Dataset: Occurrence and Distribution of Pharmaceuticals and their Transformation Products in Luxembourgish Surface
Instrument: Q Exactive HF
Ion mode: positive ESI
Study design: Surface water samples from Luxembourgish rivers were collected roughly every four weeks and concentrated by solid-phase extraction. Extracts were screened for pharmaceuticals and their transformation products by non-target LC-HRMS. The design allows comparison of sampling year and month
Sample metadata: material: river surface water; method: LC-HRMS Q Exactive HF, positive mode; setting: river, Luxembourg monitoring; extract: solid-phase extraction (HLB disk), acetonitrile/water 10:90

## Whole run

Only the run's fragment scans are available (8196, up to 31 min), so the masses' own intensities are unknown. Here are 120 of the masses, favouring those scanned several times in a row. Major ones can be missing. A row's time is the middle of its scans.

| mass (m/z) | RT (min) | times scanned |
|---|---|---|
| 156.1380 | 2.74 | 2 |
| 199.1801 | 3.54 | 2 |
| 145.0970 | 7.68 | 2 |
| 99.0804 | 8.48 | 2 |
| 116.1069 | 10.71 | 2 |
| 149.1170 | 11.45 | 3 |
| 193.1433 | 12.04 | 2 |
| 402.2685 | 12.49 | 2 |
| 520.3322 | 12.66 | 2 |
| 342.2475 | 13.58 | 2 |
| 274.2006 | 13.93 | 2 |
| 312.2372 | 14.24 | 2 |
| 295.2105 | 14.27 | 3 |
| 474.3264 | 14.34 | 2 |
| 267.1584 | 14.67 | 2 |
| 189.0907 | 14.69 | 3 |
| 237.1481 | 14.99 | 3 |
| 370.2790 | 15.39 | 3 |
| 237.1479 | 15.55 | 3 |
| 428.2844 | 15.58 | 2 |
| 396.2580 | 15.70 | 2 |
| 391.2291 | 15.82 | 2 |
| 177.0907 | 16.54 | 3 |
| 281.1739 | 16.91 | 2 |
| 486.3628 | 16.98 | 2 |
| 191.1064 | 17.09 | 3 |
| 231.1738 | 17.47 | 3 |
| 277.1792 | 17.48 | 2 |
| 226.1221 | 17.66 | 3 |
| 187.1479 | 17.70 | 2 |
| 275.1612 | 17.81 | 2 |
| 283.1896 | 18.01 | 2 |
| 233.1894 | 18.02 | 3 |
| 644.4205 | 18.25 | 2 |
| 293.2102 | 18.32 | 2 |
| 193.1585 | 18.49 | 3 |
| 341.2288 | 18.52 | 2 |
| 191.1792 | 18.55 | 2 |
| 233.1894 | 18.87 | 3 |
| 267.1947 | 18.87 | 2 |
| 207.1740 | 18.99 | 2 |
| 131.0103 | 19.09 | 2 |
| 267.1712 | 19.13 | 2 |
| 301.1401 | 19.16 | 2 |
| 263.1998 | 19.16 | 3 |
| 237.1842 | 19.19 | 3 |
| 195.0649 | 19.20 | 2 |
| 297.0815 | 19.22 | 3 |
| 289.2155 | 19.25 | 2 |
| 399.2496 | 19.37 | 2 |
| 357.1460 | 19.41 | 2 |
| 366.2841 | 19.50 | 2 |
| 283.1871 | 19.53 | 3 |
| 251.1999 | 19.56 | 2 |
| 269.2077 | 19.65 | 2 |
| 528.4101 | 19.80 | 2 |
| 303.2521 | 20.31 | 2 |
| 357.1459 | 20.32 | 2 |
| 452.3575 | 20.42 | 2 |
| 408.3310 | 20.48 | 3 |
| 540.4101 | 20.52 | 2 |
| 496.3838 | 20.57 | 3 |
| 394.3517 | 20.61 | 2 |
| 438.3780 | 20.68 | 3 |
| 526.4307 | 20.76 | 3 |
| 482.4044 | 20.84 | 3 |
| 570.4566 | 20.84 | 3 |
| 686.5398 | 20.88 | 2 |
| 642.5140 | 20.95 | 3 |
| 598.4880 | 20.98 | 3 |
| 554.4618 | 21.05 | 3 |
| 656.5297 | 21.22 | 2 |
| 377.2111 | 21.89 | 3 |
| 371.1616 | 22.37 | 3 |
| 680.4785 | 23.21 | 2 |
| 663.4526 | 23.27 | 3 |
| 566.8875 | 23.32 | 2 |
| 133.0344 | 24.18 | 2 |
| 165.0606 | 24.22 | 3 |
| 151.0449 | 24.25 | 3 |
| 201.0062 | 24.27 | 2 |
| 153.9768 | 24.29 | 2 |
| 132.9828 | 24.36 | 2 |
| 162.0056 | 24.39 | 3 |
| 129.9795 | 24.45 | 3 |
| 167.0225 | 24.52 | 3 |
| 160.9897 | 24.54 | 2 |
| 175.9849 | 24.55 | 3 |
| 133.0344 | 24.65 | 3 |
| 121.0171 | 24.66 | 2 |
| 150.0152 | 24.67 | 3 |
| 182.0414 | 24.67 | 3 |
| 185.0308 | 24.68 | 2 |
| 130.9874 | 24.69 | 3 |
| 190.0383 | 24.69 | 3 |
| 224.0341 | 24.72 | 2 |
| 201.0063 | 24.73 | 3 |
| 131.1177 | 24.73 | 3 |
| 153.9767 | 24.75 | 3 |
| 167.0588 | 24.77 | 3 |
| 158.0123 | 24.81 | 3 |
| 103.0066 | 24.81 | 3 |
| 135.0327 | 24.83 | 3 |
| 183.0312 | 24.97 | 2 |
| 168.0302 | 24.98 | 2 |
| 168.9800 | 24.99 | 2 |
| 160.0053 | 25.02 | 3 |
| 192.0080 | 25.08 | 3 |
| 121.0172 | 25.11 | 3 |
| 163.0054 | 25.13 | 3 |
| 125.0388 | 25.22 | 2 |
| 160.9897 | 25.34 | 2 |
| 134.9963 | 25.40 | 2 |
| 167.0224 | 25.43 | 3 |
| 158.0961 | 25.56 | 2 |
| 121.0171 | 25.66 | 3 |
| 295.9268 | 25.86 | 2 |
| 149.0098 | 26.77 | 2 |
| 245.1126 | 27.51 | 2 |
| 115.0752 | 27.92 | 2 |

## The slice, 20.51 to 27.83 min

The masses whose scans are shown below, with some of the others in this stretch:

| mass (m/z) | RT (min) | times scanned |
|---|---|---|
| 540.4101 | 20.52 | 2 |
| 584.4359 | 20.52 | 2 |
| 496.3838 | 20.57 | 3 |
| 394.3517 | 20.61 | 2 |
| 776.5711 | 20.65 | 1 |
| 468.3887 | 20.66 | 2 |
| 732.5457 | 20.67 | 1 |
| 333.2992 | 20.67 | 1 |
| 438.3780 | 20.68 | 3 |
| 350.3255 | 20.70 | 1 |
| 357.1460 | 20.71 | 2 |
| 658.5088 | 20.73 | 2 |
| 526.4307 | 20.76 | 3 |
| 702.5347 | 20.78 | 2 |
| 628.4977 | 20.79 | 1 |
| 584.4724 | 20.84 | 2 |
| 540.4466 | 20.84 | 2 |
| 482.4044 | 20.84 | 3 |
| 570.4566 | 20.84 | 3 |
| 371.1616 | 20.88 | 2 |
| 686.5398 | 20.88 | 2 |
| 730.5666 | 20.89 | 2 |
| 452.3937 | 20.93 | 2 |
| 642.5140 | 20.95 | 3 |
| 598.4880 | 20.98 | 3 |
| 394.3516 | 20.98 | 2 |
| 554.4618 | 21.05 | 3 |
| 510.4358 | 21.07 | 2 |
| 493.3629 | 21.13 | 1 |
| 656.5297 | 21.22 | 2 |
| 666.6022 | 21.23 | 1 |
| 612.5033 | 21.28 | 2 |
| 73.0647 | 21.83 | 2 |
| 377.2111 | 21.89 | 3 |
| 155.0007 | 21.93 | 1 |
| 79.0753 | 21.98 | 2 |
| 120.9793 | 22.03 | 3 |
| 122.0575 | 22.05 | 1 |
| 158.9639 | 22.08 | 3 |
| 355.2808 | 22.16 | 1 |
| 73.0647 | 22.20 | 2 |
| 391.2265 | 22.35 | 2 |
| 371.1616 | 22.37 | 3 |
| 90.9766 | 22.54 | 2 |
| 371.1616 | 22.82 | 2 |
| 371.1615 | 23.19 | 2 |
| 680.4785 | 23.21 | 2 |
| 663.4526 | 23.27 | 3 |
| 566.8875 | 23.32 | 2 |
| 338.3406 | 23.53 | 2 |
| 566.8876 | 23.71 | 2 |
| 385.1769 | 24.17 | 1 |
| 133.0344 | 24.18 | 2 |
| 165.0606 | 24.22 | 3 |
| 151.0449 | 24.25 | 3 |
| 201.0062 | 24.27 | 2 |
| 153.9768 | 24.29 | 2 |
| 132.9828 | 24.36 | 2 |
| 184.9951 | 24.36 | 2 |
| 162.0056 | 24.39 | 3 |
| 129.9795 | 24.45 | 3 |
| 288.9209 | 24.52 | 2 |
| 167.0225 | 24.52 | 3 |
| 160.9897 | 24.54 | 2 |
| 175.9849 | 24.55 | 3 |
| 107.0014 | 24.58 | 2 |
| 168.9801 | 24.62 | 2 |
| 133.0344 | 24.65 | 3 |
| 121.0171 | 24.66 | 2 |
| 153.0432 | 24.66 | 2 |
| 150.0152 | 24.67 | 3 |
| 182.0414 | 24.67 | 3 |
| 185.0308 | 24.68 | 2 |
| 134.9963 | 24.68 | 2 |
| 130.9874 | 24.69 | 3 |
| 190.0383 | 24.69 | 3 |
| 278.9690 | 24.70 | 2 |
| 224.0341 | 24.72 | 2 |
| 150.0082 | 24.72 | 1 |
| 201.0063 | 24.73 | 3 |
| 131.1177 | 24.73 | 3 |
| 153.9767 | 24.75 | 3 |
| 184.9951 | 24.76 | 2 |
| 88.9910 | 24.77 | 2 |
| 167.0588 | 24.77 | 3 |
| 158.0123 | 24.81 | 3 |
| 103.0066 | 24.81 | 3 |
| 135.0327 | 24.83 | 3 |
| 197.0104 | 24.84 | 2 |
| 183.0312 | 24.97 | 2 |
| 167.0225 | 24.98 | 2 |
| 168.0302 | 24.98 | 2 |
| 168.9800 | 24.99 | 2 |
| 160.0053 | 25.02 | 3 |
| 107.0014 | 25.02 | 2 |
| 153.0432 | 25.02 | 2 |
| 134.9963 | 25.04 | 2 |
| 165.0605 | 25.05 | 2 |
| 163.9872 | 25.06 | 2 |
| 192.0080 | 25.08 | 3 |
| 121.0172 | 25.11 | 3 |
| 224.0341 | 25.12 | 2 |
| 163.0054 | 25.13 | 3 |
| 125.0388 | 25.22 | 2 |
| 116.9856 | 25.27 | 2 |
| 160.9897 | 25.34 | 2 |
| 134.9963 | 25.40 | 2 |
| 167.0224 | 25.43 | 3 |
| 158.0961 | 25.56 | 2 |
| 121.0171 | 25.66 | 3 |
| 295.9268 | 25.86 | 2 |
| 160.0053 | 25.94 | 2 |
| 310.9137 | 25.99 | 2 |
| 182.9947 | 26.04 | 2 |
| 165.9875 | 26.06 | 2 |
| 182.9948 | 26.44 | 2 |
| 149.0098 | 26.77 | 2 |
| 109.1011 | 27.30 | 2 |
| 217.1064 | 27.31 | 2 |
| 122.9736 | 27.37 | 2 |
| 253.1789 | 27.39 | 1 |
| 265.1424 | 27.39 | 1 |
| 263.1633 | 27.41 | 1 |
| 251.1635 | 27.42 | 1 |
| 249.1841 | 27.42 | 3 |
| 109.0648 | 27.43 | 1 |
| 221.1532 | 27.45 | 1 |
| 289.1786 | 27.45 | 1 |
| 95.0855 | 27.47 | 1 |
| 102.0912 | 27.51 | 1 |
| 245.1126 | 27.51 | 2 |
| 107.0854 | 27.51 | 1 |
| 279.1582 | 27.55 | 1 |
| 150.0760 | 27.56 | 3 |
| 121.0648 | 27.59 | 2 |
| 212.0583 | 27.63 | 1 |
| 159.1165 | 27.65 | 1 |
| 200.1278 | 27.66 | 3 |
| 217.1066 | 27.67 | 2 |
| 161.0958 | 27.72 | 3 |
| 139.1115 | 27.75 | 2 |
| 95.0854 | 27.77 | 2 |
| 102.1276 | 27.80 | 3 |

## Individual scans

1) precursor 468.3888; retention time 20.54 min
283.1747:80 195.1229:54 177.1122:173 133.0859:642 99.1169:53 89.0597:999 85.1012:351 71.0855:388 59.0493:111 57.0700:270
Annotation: [M+NH4]+ of C24H50O7; a weak lead is Hexaethylene glycol monododecyl ether, CCCCCCCCCCCCOCCOCCOCCOCCOCCOCCO or something close to it. Confidence 0.56. Class: Organooxygen compounds.
Annotated peaks: m/z 283.1747 C12H27O7+; m/z 195.1229 C8H19O5+; m/z 99.1169 C7H15+; m/z 85.1012 C6H13+; m/z 71.0855 C5H11+; m/z 59.0493 C3H7O+; m/z 57.0700 C4H9+

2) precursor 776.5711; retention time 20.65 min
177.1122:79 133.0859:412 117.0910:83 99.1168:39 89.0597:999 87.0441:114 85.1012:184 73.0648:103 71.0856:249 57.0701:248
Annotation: Likely formula C38H78O14 ([M+NH4]+, ion C38H82NO14+). Confidence 0.93. Class: Organooxygen compounds.
Chance of each structure for C38H78O14 [M+NH4]+: 0.47 CCCCCCCCCCCCOCCOCCOCCOCCOCCOCCOCCOCCOCCOCCOCCOCCOCCO; 0.53 not listed
Annotated peaks: m/z 177.1122 C8H17O4+; m/z 133.0859 C6H13O3+; m/z 117.0910 C6H13O2+; m/z 89.0597 C4H9O2+; m/z 87.0441 C4H7O2+; m/z 85.1012 C6H13+; m/z 73.0648 C4H9O+; m/z 71.0856 C5H11+; m/z 57.0701 C4H9+

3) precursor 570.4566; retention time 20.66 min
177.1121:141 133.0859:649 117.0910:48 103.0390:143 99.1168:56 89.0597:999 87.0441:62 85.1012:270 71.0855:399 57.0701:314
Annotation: [M+NH4]+ of C29H60O9; a weak lead is CCCCCCCCCCCCCOCCOCCOCCOCCOCCOCCOCCOCCO or something close to it. Confidence 0.52.
Chance of each structure for C29H60O9 [M+NH4]+: 0.41 CCCCCCCCCCCCCOCCOCCOCCOCCOCCOCCOCCOCCO; 0.10 CC(C)CCCCCCCCCCOCCOCCOCCOCCOCCOCCOCCOCCO; 0.49 not listed
Annotated peaks: m/z 177.1121 C8H17O4+; m/z 133.0859 C6H13O3+; m/z 117.0910 C6H13O2+; m/z 103.0390 C4H7O3+; m/z 99.1168 C7H15+; m/z 89.0597 C4H9O2+; m/z 87.0441 C4H7O2+; m/z 85.1012 C6H13+; m/z 71.0855 C5H11+; m/z 57.0701 C4H9+

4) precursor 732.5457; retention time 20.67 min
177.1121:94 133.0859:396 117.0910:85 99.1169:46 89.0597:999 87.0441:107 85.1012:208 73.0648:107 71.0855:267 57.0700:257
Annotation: Likely formula C36H74O13 ([M+NH4]+, ion C36H78NO13+). Confidence 0.91.
Chance of each structure for C36H74O13 [M+NH4]+: 0.46 CCCCCCCCCCCCOCCOCCOCCOCCOCCOCCOCCOCCOCCOCCOCCOCCO; 0.54 not listed
Annotated peaks: m/z 177.1121 C8H17O4+; m/z 133.0859 C6H13O3+; m/z 117.0910 C6H13O2+; m/z 99.1169 C7H15+; m/z 89.0597 C4H9O2+; m/z 87.0441 C4H7O2+; m/z 85.1012 C6H13+; m/z 73.0648 C4H9O+; m/z 71.0855 C5H11+; m/z 57.0700 C4H9+

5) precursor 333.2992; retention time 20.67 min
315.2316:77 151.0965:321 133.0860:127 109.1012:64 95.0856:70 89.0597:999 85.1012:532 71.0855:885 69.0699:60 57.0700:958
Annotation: Likely formula C19H40O4 ([M+H]+, ion C19H41O4+). Confidence 0.96. Class: Organooxygen compounds.
Chance of each structure for C19H40O4 [M+H]+: 0.61 2-[2-(2-tridecoxyethoxy)ethoxy]ethanol, CCCCCCCCCCCCCOCCOCCOCCO; 0.04 2-[2-[2-(11-methyldodecoxy)ethoxy]ethoxy]ethanol, CC(C)CCCCCCCCCCOCCOCCOCCO; 0.35 not listed
Annotated peaks: m/z 151.0965 C6H15O4+; m/z 109.1012 C8H13+; m/z 95.0856 C7H11+; m/z 85.1012 C6H13+; m/z 71.0855 C5H11+; m/z 69.0699 C5H9+; m/z 57.0700 C4H9+

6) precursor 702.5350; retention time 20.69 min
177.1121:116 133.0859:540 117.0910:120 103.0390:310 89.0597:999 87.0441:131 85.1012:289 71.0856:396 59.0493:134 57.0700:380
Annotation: Likely formula C35H72O12 ([M+NH4]+, ion C35H76NO12+). Confidence 0.94. Class: Organooxygen compounds.
Annotated peaks: m/z 177.1121 C8H17O4+; m/z 133.0859 C6H13O3+; m/z 117.0910 C6H13O2+; m/z 103.0390 C4H7O3+; m/z 89.0597 C4H9O2+; m/z 87.0441 C4H7O2+; m/z 85.1012 C6H13+; m/z 71.0856 C5H11+; m/z 59.0493 C3H7O+; m/z 57.0700 C4H9+

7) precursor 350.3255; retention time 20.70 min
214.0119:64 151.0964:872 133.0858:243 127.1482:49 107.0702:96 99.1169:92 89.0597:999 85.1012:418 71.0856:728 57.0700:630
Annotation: Appears at about the same time as scan 5, and together they fit one molecule, C19H40O4, as [M+H]+ there and [M+NH4]+ here. [M+NH4]+ of C19H40O4; a weak lead is 2-[2-(2-tridecoxyethoxy)ethoxy]ethanol, CCCCCCCCCCCCCOCCOCCOCCO or something close to it. Confidence 0.57. Class: Organooxygen compounds.
Annotated peaks: m/z 151.0964 C6H15O4+; m/z 127.1482 C9H19+; m/z 107.0702 C4H11O3+; m/z 99.1169 C7H15+; m/z 85.1012 C6H13+; m/z 71.0856 C5H11+; m/z 57.0700 C4H9+

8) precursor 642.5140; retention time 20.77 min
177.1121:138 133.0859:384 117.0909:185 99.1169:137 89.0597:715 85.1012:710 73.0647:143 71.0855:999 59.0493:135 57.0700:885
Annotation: Likely formula C33H68O10 ([M+NH4]+, ion C33H72NO10+). Confidence 0.96.
Annotated peaks: m/z 177.1121 C8H17O4+; m/z 133.0859 C6H13O3+; m/z 117.0909 C6H13O2+; m/z 99.1169 C7H15+; m/z 89.0597 C4H9O2+; m/z 85.1012 C6H13+; m/z 73.0647 C4H9O+; m/z 71.0855 C5H11+; m/z 59.0493 C3H7O+; m/z 57.0700 C4H9+

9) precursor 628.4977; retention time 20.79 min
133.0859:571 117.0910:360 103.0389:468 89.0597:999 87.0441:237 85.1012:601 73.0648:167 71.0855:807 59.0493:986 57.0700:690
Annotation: Likely formula C32H66O10 ([M+NH4]+, ion C32H70NO10+). Confidence 0.94. Class: Organooxygen compounds.
Chance of each structure for C32H66O10 [M+NH4]+: 0.17 CCCCCCCCCCOCC(C)OCC(C)OCC(C)OCC(C)OCCOCCOCCOCCOCCO (in silico); 0.83 not listed
Annotated peaks: m/z 133.0859 C6H13O3+; m/z 117.0910 C6H13O2+; m/z 103.0389 C4H7O3+; m/z 89.0597 C4H9O2+; m/z 87.0441 C4H7O2+; m/z 85.1012 C6H13+; m/z 73.0648 C4H9O+; m/z 71.0855 C5H11+; m/z 59.0493 C3H7O+; m/z 57.0700 C4H9+

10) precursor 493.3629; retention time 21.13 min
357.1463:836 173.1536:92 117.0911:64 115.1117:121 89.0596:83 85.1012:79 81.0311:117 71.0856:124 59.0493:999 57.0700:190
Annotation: Fragments with one fitting formula: 117.0911 C6H13O2+, 89.0596 C4H9O2+, 85.1012 C6H13+, 71.0856 C5H11+, 59.0493 C3H7O+, 57.0700 C4H9+.

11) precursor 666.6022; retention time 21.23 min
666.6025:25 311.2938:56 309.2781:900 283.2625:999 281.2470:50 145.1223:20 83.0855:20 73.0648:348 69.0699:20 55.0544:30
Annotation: Likely formula C41H76O5 ([M+NH4]+, ion C41H80NO5+). Confidence 0.94.
Annotated peaks: m/z 666.6025 precursor; m/z 311.2938 C20H39O2+; m/z 309.2781 C20H37O2+; m/z 283.2625 C18H35O2+; m/z 281.2470 C18H33O2+; m/z 73.0648 C4H9O+

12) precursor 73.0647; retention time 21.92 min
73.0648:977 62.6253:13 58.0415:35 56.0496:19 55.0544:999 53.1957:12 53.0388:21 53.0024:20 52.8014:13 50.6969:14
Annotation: Likely formula C4H8O ([M+H]+, ion C4H9O+). Confidence 0.95. Class: Organooxygen compounds.
Chance of each structure for C4H8O [M+H]+: 0.47 Butanone, CCC(C)=O; 0.11 2-methylpropanal, CC(C)C=O; 0.42 not listed
Annotated peaks: m/z 73.0648 precursor; m/z 55.0544 C4H7+ (loss of H2O)

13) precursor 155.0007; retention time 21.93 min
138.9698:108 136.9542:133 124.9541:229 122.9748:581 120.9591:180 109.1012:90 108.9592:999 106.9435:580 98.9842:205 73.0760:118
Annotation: Precursor loses CH4O to 122.9748, C2H6O to 108.9592.

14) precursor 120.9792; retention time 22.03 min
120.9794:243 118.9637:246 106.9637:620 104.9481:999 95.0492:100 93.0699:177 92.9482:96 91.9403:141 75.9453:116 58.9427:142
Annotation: Reads as inorganic or metal-containing ion. Confidence 0.80.

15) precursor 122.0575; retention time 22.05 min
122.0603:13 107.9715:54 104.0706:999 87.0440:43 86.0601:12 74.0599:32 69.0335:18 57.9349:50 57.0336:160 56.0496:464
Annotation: Best ion formula, uncertain: C7H8NO+.

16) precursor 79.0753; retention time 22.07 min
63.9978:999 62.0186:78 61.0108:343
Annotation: Best ion formula, uncertain: C3H11O2+. Another ion of the same compound would help confirm this.

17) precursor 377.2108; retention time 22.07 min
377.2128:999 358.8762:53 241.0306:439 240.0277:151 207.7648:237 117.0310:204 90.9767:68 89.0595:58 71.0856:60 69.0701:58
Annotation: Fragments with one fitting formula: 89.0595 C4H9O2+, 71.0856 C5H11+, 69.0701 C5H9+.

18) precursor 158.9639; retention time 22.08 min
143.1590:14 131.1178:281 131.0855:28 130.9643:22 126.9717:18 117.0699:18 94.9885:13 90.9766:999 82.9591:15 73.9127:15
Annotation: Reads as salt cluster ion. This scan alone may not settle the call. Confidence 0.78.

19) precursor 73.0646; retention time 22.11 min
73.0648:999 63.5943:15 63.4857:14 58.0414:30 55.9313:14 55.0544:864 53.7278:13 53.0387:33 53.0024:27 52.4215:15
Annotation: Likely formula C4H8O ([M+H]+, ion C4H9O+). Confidence 0.95. Class: Organooxygen compounds.
Chance of each structure for C4H8O [M+H]+: 0.47 Butanone, CCC(C)=O; 0.11 2-methylpropanal, CC(C)C=O; 0.42 not listed
Annotated peaks: m/z 73.0648 precursor; m/z 55.0544 C4H7+ (loss of H2O)

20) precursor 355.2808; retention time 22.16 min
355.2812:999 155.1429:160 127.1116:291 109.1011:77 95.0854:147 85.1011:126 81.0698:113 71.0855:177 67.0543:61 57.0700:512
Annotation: Fragments with one fitting formula: 109.1011 C8H13+, 95.0854 C7H11+, 85.1011 C6H13+, 81.0698 C6H9+, 71.0855 C5H11+, 67.0543 C5H7+, 57.0700 C4H9+.

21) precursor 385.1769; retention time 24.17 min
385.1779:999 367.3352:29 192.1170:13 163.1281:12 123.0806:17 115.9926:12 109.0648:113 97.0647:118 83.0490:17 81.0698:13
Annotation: Fragments with one fitting formula: 123.0806 C8H11O+, 81.0698 C6H9+.

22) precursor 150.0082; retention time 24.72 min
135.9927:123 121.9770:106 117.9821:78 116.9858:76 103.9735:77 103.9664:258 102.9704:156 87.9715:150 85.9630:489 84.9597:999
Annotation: Reads as inorganic or metal-containing ion. Confidence 0.65.

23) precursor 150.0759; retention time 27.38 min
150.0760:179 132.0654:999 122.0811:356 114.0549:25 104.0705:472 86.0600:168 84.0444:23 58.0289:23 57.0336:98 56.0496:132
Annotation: Likely formula C5H11NO4 ([M+H]+, ion C5H12NO4+). Confidence 0.97.
Chance of each structure for C5H11NO4 [M+H]+: 0.16 N-[1,3-dihydroxy-2-(hydroxymethyl)propan-2-yl]formamide, O=CNC(CO)(CO)CO; 0.06 N-(2,3,4-trihydroxybutyl)formamide, O=CNCC(O)C(O)CO; 0.78 not listed
Annotated peaks: m/z 150.0760 precursor; m/z 132.0654 C5H10NO3+ (loss of H2O); m/z 122.0811 C4H12NO3+ (loss of CO); m/z 104.0705 C4H10NO2+ (loss of CH2O2); m/z 86.0600 C4H8NO+ (loss of CH2O2 + H2O); m/z 57.0336 C3H5O+ (loss of C2H7NO3); m/z 56.0496 C3H6N+ (loss of C2H6O4)

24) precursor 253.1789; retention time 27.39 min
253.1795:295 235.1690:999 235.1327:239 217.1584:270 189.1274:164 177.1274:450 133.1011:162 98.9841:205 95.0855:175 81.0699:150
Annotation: Likely formula C15H24O3 ([M+H]+, ion C15H25O3+). Confidence 0.84.
Annotated peaks: m/z 253.1795 precursor; m/z 235.1690 C15H23O2+ (loss of H2O); m/z 217.1584 C15H21O+ (loss of 2 H2O); m/z 189.1274 C13H17O+; m/z 177.1274 C12H17O+ (loss of C3H8O2); m/z 133.1011 C10H13+; m/z 95.0855 C7H11+; m/z 81.0699 C6H9+

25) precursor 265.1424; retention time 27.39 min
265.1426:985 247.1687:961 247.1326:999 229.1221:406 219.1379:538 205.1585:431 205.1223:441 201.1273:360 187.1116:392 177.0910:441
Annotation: [M+H]+ of C15H20O4; a weak lead is CC(C(=O)O)=C1CCC2(C)CCC(=O)C(C)C2C1=O or something close to it. Confidence 0.57.
Chance of each structure for C15H20O4 [M+H]+: 0.19 CC(C(=O)O)=C1CCC2(C)CCC(=O)C(C)C2C1=O; 0.81 not listed
Annotated peaks: m/z 265.1426 precursor; m/z 247.1326 C15H19O3+ (loss of H2O); m/z 229.1221 C15H17O2+ (loss of 2 H2O); m/z 219.1379 C14H19O2+ (loss of CH2O2); m/z 205.1223 C13H17O2+ (loss of C2H4O2); m/z 201.1273 C14H17O+ (loss of CH2O2 + H2O); m/z 187.1116 C13H15O+ (loss of C2H6O3); m/z 177.0910 C11H13O2+ (loss of C4H8O2)

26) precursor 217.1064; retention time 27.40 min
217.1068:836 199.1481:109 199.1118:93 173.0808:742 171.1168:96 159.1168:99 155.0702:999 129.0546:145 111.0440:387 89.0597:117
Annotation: Ion formula C10H17O5+; adduct and structure open. Confidence 0.99.
Annotated peaks: m/z 217.1068 precursor; m/z 173.0808 C8H13O4+ (loss of C2H4O); m/z 155.0702 C8H11O3+ (loss of C2H6O2); m/z 129.0546 C6H9O3+ (loss of C4H8O2); m/z 111.0440 C6H7O2+; m/z 89.0597 C4H9O2+

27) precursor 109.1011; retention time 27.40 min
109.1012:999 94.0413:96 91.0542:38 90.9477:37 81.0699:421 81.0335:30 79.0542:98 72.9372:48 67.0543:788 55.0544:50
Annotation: Ion formula C8H13+; adduct and structure open. Confidence 1.00.
Annotated peaks: m/z 109.1012 precursor; m/z 81.0699 C6H9+ (loss of C2H4); m/z 79.0542 C6H7+ (loss of C2H6); m/z 67.0543 C5H7+ (loss of C3H6); m/z 55.0544 C4H7+ (loss of C4H6)

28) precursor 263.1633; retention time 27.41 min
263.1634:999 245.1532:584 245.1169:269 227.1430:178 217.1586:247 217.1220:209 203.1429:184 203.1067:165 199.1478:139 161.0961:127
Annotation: Ion formula C16H23O3+; adduct and structure open. Confidence 1.00.
Annotated peaks: m/z 263.1634 precursor; m/z 245.1532 C16H21O2+ (loss of H2O); m/z 227.1430 C16H19O+ (loss of 2 H2O); m/z 217.1586 C15H21O+ (loss of CH2O2); m/z 217.1220 C14H17O2+ (loss of C2H6O); m/z 203.1429 C14H19O+ (loss of C2H4O2); m/z 203.1067 C13H15O2+ (loss of C3H8O); m/z 199.1478 C15H19+ (loss of CH2O2 + H2O); m/z 161.0961 C11H13O+

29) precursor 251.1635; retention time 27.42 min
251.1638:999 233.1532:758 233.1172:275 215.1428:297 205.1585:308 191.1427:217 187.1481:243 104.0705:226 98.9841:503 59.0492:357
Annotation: Likely formula C15H22O3 ([M+H]+, ion C15H23O3+). Confidence 0.84.
Annotated peaks: m/z 251.1638 precursor; m/z 233.1532 C15H21O2+ (loss of H2O); m/z 215.1428 C15H19O+ (loss of 2 H2O); m/z 205.1585 C14H21O+ (loss of CH2O2); m/z 191.1427 C13H19O+ (loss of C2H4O2); m/z 187.1481 C14H19+ (loss of CH2O2 + H2O); m/z 59.0492 C3H7O+

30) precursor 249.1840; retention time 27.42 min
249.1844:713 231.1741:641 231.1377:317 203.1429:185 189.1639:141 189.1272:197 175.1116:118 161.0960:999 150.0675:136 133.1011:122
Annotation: Ion formula C16H25O2+; adduct and structure open. Confidence 1.00.
Annotated peaks: m/z 249.1844 precursor; m/z 231.1741 C16H23O+ (loss of H2O); m/z 203.1429 C14H19O+ (loss of C2H6O); m/z 189.1639 C14H21+ (loss of C2H4O2); m/z 189.1272 C13H17O+ (loss of C3H8O); m/z 175.1116 C12H15O+ (loss of C4H10O); m/z 161.0960 C11H13O+ (loss of C5H12O); m/z 150.0675 C9H10O2+•; m/z 133.1011 C10H13+

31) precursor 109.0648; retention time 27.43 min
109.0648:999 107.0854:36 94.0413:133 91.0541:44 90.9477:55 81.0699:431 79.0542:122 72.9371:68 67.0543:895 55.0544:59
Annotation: Ion formula C7H9O+; adduct and structure open. Confidence 1.00.
Annotated peaks: m/z 109.0648 precursor; m/z 94.0413 C6H6O+•; m/z 91.0541 C7H7+ (loss of H2O); m/z 81.0699 C6H9+ (loss of CO); m/z 79.0542 C6H7+ (loss of CH2O); m/z 67.0543 C5H7+ (loss of C2H2O); m/z 55.0544 C4H7+ (loss of C3H2O)

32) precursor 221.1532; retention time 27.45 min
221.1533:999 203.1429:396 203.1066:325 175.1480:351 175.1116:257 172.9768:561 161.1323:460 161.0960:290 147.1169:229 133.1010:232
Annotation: Ion formula C14H21O2+; adduct and structure open. Confidence 1.00.
Annotated peaks: m/z 221.1533 precursor; m/z 203.1429 C14H19O+ (loss of H2O); m/z 175.1480 C13H19+ (loss of CH2O2); m/z 175.1116 C12H15O+ (loss of C2H6O); m/z 161.1323 C12H17+ (loss of C2H4O2); m/z 161.0960 C11H13O+ (loss of C3H8O); m/z 147.1169 C11H15+ (loss of C3H6O2); m/z 133.1010 C10H13+ (loss of C4H8O2)

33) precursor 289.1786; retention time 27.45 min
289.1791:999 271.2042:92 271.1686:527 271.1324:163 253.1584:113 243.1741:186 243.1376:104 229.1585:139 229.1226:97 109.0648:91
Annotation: Ion formula C18H25O3+; adduct and structure open. Confidence 1.00.
Annotated peaks: m/z 289.1791 precursor; m/z 271.1686 C18H23O2+ (loss of H2O); m/z 253.1584 C18H21O+ (loss of 2 H2O); m/z 243.1741 C17H23O+ (loss of CH2O2); m/z 243.1376 C16H19O2+ (loss of C2H6O); m/z 229.1585 C16H21O+ (loss of C2H4O2); m/z 229.1226 C15H17O2+ (loss of C3H8O); m/z 109.0648 C7H9O+

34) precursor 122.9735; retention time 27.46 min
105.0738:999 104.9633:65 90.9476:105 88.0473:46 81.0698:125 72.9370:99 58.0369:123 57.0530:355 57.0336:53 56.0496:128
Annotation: Precursor loses CH4O to 90.9476.

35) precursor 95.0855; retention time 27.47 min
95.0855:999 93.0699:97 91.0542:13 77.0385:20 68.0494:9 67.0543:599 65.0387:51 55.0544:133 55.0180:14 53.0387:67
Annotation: Ion formula C7H11+; adduct and structure open. Confidence 1.00.
Annotated peaks: m/z 95.0855 precursor; m/z 67.0543 C5H7+ (loss of C2H4); m/z 65.0387 C5H5+ (loss of C2H6); m/z 55.0544 C4H7+ (loss of C3H4); m/z 53.0387 C4H5+ (loss of C3H6)

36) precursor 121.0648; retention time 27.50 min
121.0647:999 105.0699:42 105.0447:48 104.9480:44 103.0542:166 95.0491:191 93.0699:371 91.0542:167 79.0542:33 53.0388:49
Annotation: Ion formula C8H9O+; adduct and structure open. Confidence 1.00.
Annotated peaks: m/z 121.0647 precursor; m/z 103.0542 C8H7+ (loss of H2O); m/z 95.0491 C6H7O+ (loss of C2H2); m/z 93.0699 C7H9+ (loss of CO); m/z 91.0542 C7H7+ (loss of CH2O); m/z 79.0542 C6H7+ (loss of C2H2O); m/z 53.0388 C4H5+ (loss of C4H4O)

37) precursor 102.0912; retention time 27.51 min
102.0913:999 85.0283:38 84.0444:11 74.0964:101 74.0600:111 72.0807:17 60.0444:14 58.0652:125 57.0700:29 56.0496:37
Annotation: Ion formula C5H12NO+; adduct and structure open. Confidence 1.00.
Annotated peaks: m/z 102.0913 precursor; m/z 74.0964 C4H12N+ (loss of CO); m/z 74.0600 C3H8NO+ (loss of C2H4); m/z 72.0807 C4H10N+ (loss of CH2O); m/z 60.0444 C2H6NO+ (loss of C3H6); m/z 58.0652 C3H8N+ (loss of C2H4O); m/z 57.0700 C4H9+ (loss of CH3NO); m/z 56.0496 C3H6N+ (loss of C2H6O)

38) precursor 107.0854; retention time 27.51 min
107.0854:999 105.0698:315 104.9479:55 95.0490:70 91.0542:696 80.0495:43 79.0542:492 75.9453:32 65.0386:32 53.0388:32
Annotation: Ion formula C8H11+; adduct and structure open. Confidence 1.00.
Chance of each structure for C8H12O [M+H-H2O]+: 0.07 2,5-dimethylcyclohexa-2,4-dien-1-ol, CC1=CC=C(C)C(O)C1; 0.06 1,5-dimethylcyclohexa-2,4-dien-1-ol, CC1=CC=CC(C)(O)C1; 0.05 1,4-dimethylcyclohexa-2,4-dien-1-ol, CC1=CCC(C)(O)C=C1; 0.82 not listed
Annotated peaks: m/z 107.0854 precursor; m/z 91.0542 C7H7+ (loss of CH4); m/z 79.0542 C6H7+ (loss of C2H4); m/z 65.0386 C5H5+ (loss of C3H6); m/z 53.0388 C4H5+ (loss of C4H6)

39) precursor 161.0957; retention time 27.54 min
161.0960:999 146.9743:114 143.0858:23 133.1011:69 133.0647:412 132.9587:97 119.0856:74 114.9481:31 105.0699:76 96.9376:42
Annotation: Ion formula C11H13O+; adduct and structure open. Confidence 1.00.
Annotated peaks: m/z 161.0960 precursor; m/z 143.0858 C11H11+ (loss of H2O); m/z 133.1011 C10H13+ (loss of CO); m/z 133.0647 C9H9O+ (loss of C2H4); m/z 119.0856 C9H11+ (loss of C2H2O); m/z 105.0699 C8H9+ (loss of C3H4O)

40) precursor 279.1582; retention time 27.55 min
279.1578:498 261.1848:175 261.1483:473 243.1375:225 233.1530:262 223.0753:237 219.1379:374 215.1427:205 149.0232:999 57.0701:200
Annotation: Ion formula C16H23O4+; adduct and structure open. Confidence 1.00.
Annotated peaks: m/z 279.1578 precursor; m/z 261.1483 C16H21O3+ (loss of H2O); m/z 243.1375 C16H19O2+ (loss of 2 H2O); m/z 233.1530 C15H21O2+ (loss of CH2O2); m/z 219.1379 C14H19O2+ (loss of C2H4O2); m/z 215.1427 C15H19O+ (loss of CH2O2 + H2O); m/z 149.0232 C8H5O3+; m/z 57.0701 C4H9+

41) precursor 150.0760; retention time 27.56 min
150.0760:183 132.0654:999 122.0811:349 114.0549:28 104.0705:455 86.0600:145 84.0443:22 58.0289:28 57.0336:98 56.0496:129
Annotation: Likely formula C5H11NO4 ([M+H]+, ion C5H12NO4+). Confidence 0.98.
Chance of each structure for C5H11NO4 [M+H]+: 0.17 N-[1,3-dihydroxy-2-(hydroxymethyl)propan-2-yl]formamide, O=CNC(CO)(CO)CO; 0.06 N-(2,3,4-trihydroxybutyl)formamide, O=CNCC(O)C(O)CO; 0.77 not listed
Annotated peaks: m/z 150.0760 precursor; m/z 132.0654 C5H10NO3+ (loss of H2O); m/z 122.0811 C4H12NO3+ (loss of CO); m/z 104.0705 C4H10NO2+ (loss of CH2O2); m/z 86.0600 C4H8NO+ (loss of CH2O2 + H2O); m/z 57.0336 C3H5O+ (loss of C2H7NO3); m/z 56.0496 C3H6N+ (loss of C2H6O4)

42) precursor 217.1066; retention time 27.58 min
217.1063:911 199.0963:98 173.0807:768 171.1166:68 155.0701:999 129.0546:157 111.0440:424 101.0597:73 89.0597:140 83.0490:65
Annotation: Ion formula C10H17O5+; adduct and structure open. Confidence 0.99.
Annotated peaks: m/z 217.1063 precursor; m/z 199.0963 C10H15O4+ (loss of H2O); m/z 173.0807 C8H13O4+ (loss of C2H4O); m/z 155.0701 C8H11O3+ (loss of C2H6O2); m/z 129.0546 C6H9O3+ (loss of C4H8O2); m/z 111.0440 C6H7O2+; m/z 101.0597 C5H9O2+; m/z 89.0597 C4H9O2+; m/z 83.0490 C5H7O+

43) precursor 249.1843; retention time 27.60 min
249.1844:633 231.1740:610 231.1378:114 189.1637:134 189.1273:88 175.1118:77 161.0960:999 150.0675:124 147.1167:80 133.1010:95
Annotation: Ion formula C16H25O2+; adduct and structure open. Confidence 1.00.
Annotated peaks: m/z 249.1844 precursor; m/z 231.1740 C16H23O+ (loss of H2O); m/z 189.1637 C14H21+ (loss of C2H4O2); m/z 189.1273 C13H17O+ (loss of C3H8O); m/z 175.1118 C12H15O+ (loss of C4H10O); m/z 161.0960 C11H13O+ (loss of C5H12O); m/z 150.0675 C9H10O2+•; m/z 147.1167 C11H15+; m/z 133.1010 C10H13+

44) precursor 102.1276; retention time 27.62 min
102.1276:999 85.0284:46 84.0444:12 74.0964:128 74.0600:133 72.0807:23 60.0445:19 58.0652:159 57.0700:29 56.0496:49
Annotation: Likely formula C6H15N ([M+H]+, ion C6H16N+). Confidence 0.98. Class: Organonitrogen compounds.
Chance of each structure for C6H15N [M+H]+: 0.44 Triethylamine, CCN(CC)CC; 0.56 not listed
Annotated peaks: m/z 102.1276 precursor; m/z 74.0964 C4H12N+ (loss of C2H4); m/z 72.0807 C4H10N+ (loss of C2H6); m/z 58.0652 C3H8N+ (loss of C3H8); m/z 57.0700 C4H9+ (loss of C2H7N)

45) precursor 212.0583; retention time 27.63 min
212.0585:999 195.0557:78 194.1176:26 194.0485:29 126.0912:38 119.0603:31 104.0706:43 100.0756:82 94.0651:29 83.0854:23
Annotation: Precursor loses H2O to 194.0485. Fragments with one fitting formula: 119.0603 C7H7N2+, 104.0706 C4H10NO2+, 94.0651 C6H8N+, 83.0854 C6H11+. Tentative formulas, best first: C6H14NO5S+, score 0.22.

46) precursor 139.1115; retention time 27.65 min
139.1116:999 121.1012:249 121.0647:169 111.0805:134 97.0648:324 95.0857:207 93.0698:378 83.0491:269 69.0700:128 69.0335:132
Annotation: Ion formula C9H15O+; adduct and structure open. Confidence 0.99.
Annotated peaks: m/z 139.1116 precursor; m/z 121.1012 C9H13+ (loss of H2O); m/z 111.0805 C7H11O+ (loss of C2H4); m/z 97.0648 C6H9O+ (loss of C3H6); m/z 95.0857 C7H11+ (loss of C2H4O); m/z 93.0698 C7H9+ (loss of C2H6O); m/z 83.0491 C5H7O+ (loss of C4H8); m/z 69.0700 C5H9+ (loss of C4H6O); m/z 69.0335 C4H5O+ (loss of C5H10)

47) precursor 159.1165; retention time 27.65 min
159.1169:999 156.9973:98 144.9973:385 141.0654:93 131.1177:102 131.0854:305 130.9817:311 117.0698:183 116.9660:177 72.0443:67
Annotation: Best ion formula, uncertain: C12H15+.

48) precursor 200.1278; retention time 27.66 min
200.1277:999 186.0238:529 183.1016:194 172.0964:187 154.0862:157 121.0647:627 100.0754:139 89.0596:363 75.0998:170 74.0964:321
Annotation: Ion formula C10H18NO3+; adduct and structure open. Confidence 0.99. Class: Phenol ethers.
Annotated peaks: m/z 200.1277 precursor; m/z 183.1016 C10H15O3+ (loss of NH3); m/z 172.0964 C8H14NO3+ (loss of C2H4); m/z 154.0862 C8H12NO2+ (loss of C2H6O); m/z 121.0647 C8H9O+; m/z 89.0596 C4H9O2+

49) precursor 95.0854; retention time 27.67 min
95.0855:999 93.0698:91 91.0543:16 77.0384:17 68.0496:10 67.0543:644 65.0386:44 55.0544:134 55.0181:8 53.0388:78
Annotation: Ion formula C7H11+; adduct and structure open. Confidence 1.00.
Annotated peaks: m/z 95.0855 precursor; m/z 67.0543 C5H7+ (loss of C2H4); m/z 65.0386 C5H5+ (loss of C2H6); m/z 55.0544 C4H7+ (loss of C3H4); m/z 53.0388 C4H5+ (loss of C3H6)

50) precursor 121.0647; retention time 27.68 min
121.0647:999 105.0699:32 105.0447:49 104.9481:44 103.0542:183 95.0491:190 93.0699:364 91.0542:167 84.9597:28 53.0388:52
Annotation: Ion formula C8H9O+; adduct and structure open. Confidence 1.00.
Annotated peaks: m/z 121.0647 precursor; m/z 103.0542 C8H7+ (loss of H2O); m/z 95.0491 C6H7O+ (loss of C2H2); m/z 93.0699 C7H9+ (loss of CO); m/z 91.0542 C7H7+ (loss of CH2O); m/z 53.0388 C4H5+ (loss of C4H4O)

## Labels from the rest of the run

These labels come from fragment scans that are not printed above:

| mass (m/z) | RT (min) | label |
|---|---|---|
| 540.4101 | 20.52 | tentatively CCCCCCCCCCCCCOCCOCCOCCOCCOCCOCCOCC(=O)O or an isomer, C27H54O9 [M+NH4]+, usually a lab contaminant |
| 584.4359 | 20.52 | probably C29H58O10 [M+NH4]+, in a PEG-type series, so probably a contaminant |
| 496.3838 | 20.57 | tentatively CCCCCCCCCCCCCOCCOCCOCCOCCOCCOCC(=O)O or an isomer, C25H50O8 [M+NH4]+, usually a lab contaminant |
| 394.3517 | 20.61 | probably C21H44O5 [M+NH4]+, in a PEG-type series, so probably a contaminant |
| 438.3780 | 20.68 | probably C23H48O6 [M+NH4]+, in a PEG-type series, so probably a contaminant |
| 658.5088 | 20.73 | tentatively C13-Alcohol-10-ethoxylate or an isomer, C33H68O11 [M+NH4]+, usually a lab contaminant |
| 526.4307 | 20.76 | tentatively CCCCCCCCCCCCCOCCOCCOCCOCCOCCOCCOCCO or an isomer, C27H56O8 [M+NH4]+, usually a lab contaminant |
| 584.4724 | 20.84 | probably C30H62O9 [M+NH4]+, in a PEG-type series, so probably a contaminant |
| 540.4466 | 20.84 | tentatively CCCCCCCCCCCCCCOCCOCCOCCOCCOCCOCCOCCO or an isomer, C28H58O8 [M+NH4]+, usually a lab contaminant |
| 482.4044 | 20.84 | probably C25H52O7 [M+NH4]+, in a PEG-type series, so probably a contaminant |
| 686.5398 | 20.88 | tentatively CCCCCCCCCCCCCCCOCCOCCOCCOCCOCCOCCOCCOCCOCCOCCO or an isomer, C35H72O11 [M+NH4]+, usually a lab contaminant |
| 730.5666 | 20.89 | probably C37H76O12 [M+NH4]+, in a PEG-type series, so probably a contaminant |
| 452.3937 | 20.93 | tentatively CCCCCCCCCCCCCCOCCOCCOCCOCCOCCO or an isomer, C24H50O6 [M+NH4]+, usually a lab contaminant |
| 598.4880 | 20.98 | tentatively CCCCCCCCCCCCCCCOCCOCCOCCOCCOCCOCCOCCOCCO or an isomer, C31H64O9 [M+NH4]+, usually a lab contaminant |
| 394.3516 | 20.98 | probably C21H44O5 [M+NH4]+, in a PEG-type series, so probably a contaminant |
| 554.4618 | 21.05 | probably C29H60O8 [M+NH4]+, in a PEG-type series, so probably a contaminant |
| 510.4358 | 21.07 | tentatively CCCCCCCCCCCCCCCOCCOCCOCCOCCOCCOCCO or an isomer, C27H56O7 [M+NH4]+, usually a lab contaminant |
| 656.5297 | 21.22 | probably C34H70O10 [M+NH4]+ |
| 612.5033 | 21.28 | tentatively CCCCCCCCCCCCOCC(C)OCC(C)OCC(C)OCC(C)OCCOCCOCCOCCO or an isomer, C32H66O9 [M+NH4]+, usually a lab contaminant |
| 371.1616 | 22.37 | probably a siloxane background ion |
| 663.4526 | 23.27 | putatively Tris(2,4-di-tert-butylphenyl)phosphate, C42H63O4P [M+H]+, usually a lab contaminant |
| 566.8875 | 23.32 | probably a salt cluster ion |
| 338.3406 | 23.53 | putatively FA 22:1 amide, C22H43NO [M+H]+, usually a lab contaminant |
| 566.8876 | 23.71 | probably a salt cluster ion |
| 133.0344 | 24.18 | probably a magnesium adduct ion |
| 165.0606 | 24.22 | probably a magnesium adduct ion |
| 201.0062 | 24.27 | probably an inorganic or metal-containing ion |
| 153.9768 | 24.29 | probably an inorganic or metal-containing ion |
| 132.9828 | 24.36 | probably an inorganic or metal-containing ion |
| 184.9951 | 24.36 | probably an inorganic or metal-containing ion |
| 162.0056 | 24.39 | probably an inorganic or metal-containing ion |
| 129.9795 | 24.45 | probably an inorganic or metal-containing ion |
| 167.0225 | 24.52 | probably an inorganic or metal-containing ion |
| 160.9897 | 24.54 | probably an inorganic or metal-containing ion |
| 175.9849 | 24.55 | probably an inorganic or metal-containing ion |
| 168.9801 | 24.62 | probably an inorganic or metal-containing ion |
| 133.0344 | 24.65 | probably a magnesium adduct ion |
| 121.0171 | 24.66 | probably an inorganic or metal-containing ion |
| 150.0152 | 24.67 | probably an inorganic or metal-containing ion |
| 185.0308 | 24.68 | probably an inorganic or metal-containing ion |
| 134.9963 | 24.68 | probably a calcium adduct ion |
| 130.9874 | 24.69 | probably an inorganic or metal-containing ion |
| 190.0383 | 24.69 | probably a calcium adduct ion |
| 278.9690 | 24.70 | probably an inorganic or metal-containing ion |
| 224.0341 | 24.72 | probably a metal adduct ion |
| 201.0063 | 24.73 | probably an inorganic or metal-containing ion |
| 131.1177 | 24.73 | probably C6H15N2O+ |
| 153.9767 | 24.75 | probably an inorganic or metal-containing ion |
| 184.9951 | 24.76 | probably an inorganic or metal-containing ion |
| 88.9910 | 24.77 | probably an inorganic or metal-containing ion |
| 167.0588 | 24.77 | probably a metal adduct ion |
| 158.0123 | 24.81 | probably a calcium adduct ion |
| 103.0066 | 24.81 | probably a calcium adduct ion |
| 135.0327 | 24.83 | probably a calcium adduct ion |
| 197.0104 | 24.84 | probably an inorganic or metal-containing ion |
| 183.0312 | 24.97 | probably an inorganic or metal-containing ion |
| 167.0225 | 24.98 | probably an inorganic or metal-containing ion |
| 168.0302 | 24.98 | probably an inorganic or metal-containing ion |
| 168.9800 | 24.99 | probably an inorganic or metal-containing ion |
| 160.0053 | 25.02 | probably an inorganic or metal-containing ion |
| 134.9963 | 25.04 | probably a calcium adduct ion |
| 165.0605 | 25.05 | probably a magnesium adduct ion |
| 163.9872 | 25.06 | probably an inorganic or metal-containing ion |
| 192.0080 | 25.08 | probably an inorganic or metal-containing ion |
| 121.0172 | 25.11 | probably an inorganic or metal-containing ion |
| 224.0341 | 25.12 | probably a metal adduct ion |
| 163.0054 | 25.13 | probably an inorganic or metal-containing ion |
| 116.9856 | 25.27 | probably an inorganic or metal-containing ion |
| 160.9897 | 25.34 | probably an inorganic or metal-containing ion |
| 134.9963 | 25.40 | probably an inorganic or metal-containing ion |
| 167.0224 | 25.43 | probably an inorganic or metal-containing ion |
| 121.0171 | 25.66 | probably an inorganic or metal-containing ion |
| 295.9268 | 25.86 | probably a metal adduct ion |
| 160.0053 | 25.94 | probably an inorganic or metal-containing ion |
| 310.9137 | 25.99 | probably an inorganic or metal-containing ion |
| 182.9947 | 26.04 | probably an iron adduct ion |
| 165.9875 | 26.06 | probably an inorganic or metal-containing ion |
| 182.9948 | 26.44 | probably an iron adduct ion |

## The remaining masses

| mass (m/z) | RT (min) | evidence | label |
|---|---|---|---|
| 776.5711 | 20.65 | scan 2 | probably C38H78O14 [M+NH4]+, in a PEG-type series, so probably a contaminant |
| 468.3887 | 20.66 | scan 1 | tentatively Hexaethylene glycol monododecyl ether or an isomer, C24H50O7 [M+NH4]+, usually a lab contaminant |
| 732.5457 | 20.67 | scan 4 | probably C36H74O13 [M+NH4]+, in a PEG-type series, so probably a contaminant |
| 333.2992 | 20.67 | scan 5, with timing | probably [M+H]+ of the molecule that gives 350.3255 (tentatively 2-[2-(2-tridecoxyethoxy)ethoxy]ethanol or an isomer), usually a lab contaminant |
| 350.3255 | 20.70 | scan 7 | tentatively 2-[2-(2-tridecoxyethoxy)ethoxy]ethanol or an isomer, C19H40O4 [M+NH4]+, usually a lab contaminant |
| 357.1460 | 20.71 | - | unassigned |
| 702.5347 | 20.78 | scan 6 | probably C35H72O12 [M+NH4]+, in a PEG-type series, so probably a contaminant |
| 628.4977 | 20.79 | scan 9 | probably C32H66O10 [M+NH4]+, in a PEG-type series, so probably a contaminant |
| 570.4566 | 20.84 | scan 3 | tentatively CCCCCCCCCCCCCOCCOCCOCCOCCOCCOCCOCCOCCO or an isomer, C29H60O9 [M+NH4]+, usually a lab contaminant |
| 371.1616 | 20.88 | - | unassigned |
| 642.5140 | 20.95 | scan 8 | probably C33H68O10 [M+NH4]+, in a PEG-type series, so probably a contaminant |
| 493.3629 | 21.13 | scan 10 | unassigned |
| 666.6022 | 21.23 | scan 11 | probably C41H76O5 [M+NH4]+ |
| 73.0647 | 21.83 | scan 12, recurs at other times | probably C4H8O [M+H]+ (perhaps background, or a peak's tail) |
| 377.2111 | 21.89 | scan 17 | unassigned |
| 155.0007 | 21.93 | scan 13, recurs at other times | unassigned (perhaps background, or a peak's tail) |
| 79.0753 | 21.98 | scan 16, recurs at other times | tentatively C3H11O2+ (perhaps background, or a peak's tail) |
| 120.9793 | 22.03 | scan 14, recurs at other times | probably an inorganic or metal-containing ion (perhaps background, or a peak's tail) |
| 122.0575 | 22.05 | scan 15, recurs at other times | tentatively C7H8NO+ (perhaps background, or a peak's tail) |
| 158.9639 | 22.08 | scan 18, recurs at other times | probably a salt cluster ion (perhaps background, or a peak's tail) |
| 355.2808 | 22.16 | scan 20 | unassigned |
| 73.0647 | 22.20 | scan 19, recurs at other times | probably C4H8O [M+H]+ (perhaps background, or a peak's tail) |
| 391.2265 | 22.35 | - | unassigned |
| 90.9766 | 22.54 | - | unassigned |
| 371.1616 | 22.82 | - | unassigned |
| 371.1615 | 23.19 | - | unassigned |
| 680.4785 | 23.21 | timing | probably [M+NH4]+ of the molecule that gives 663.4526 (putatively Tris(2,4-di-tert-butylphenyl)phosphate), usually a lab contaminant |
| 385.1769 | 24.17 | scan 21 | unassigned |
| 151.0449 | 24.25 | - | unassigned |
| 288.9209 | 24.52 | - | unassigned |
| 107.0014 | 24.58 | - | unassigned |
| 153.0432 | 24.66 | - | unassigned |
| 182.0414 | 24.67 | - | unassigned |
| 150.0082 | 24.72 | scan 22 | probably an inorganic or metal-containing ion |
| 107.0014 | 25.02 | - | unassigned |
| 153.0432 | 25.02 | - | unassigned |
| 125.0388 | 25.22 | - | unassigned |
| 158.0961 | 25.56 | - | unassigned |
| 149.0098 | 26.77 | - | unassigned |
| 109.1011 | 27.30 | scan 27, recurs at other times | C8H13+ (perhaps background, or a peak's tail) |
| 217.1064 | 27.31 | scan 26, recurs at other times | C10H17O5+ (perhaps background, or a peak's tail) |
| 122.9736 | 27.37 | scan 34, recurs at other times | unassigned (perhaps background, or a peak's tail) |
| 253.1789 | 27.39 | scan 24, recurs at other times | probably C15H24O3 [M+H]+ (perhaps background, or a peak's tail) |
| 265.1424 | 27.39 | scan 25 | tentatively CC(C(=O)O)=C1CCC2(C)CCC(=O)C(C)C2C1=O or an isomer, C15H20O4 [M+H]+ |
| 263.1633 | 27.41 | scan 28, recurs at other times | C16H23O3+ (perhaps background, or a peak's tail) |
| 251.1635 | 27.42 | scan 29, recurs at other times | probably C15H22O3 [M+H]+ (perhaps background, or a peak's tail) |
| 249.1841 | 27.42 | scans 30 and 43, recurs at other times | C16H25O2+ (perhaps background, or a peak's tail) |
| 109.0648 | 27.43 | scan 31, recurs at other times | C7H9O+ (perhaps background, or a peak's tail) |
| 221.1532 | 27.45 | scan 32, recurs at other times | C14H21O2+ (perhaps background, or a peak's tail) |
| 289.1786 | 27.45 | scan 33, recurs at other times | C18H25O3+ (perhaps background, or a peak's tail) |
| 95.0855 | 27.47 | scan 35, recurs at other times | C7H11+ (perhaps background, or a peak's tail) |
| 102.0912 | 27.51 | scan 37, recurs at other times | C5H12NO+ (perhaps background, or a peak's tail) |
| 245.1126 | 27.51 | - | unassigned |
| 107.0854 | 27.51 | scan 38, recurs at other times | C8H11+ (perhaps background, or a peak's tail) |
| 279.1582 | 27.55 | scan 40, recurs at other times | C16H23O4+ (perhaps background, or a peak's tail) |
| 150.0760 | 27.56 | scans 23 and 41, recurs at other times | probably C5H11NO4 [M+H]+ (perhaps background, or a peak's tail) |
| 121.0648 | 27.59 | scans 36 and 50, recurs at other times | C8H9O+ (perhaps background, or a peak's tail) |
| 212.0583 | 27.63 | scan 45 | unassigned |
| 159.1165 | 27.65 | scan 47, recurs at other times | tentatively C12H15+ (perhaps background, or a peak's tail) |
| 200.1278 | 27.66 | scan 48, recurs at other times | C10H18NO3+ (perhaps background, or a peak's tail) |
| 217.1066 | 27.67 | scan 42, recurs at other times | C10H17O5+ (perhaps background, or a peak's tail) |
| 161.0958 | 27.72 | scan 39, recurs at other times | C11H13O+ (perhaps background, or a peak's tail) |
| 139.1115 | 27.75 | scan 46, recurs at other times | C9H15O+ (perhaps background, or a peak's tail) |
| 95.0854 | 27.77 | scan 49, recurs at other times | C7H11+ (perhaps background, or a peak's tail) |
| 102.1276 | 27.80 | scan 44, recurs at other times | probably C6H15N [M+H]+ (perhaps background, or a peak's tail) |

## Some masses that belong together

- At 20.70 min, 2 masses probably come from one molecule, tentatively 2-[2-(2-tridecoxyethoxy)ethoxy]ethanol or an isomer (C19H40O4), usually a lab contaminant: 350.3255 [M+NH4]+ and 333.2992 [M+H]+.
- At 23.27 min, 2 masses probably come from one molecule, putatively Tris(2,4-di-tert-butylphenyl)phosphate (C42H63O4P), usually a lab contaminant: 663.4526 [M+H]+ and 680.4785 [M+NH4]+.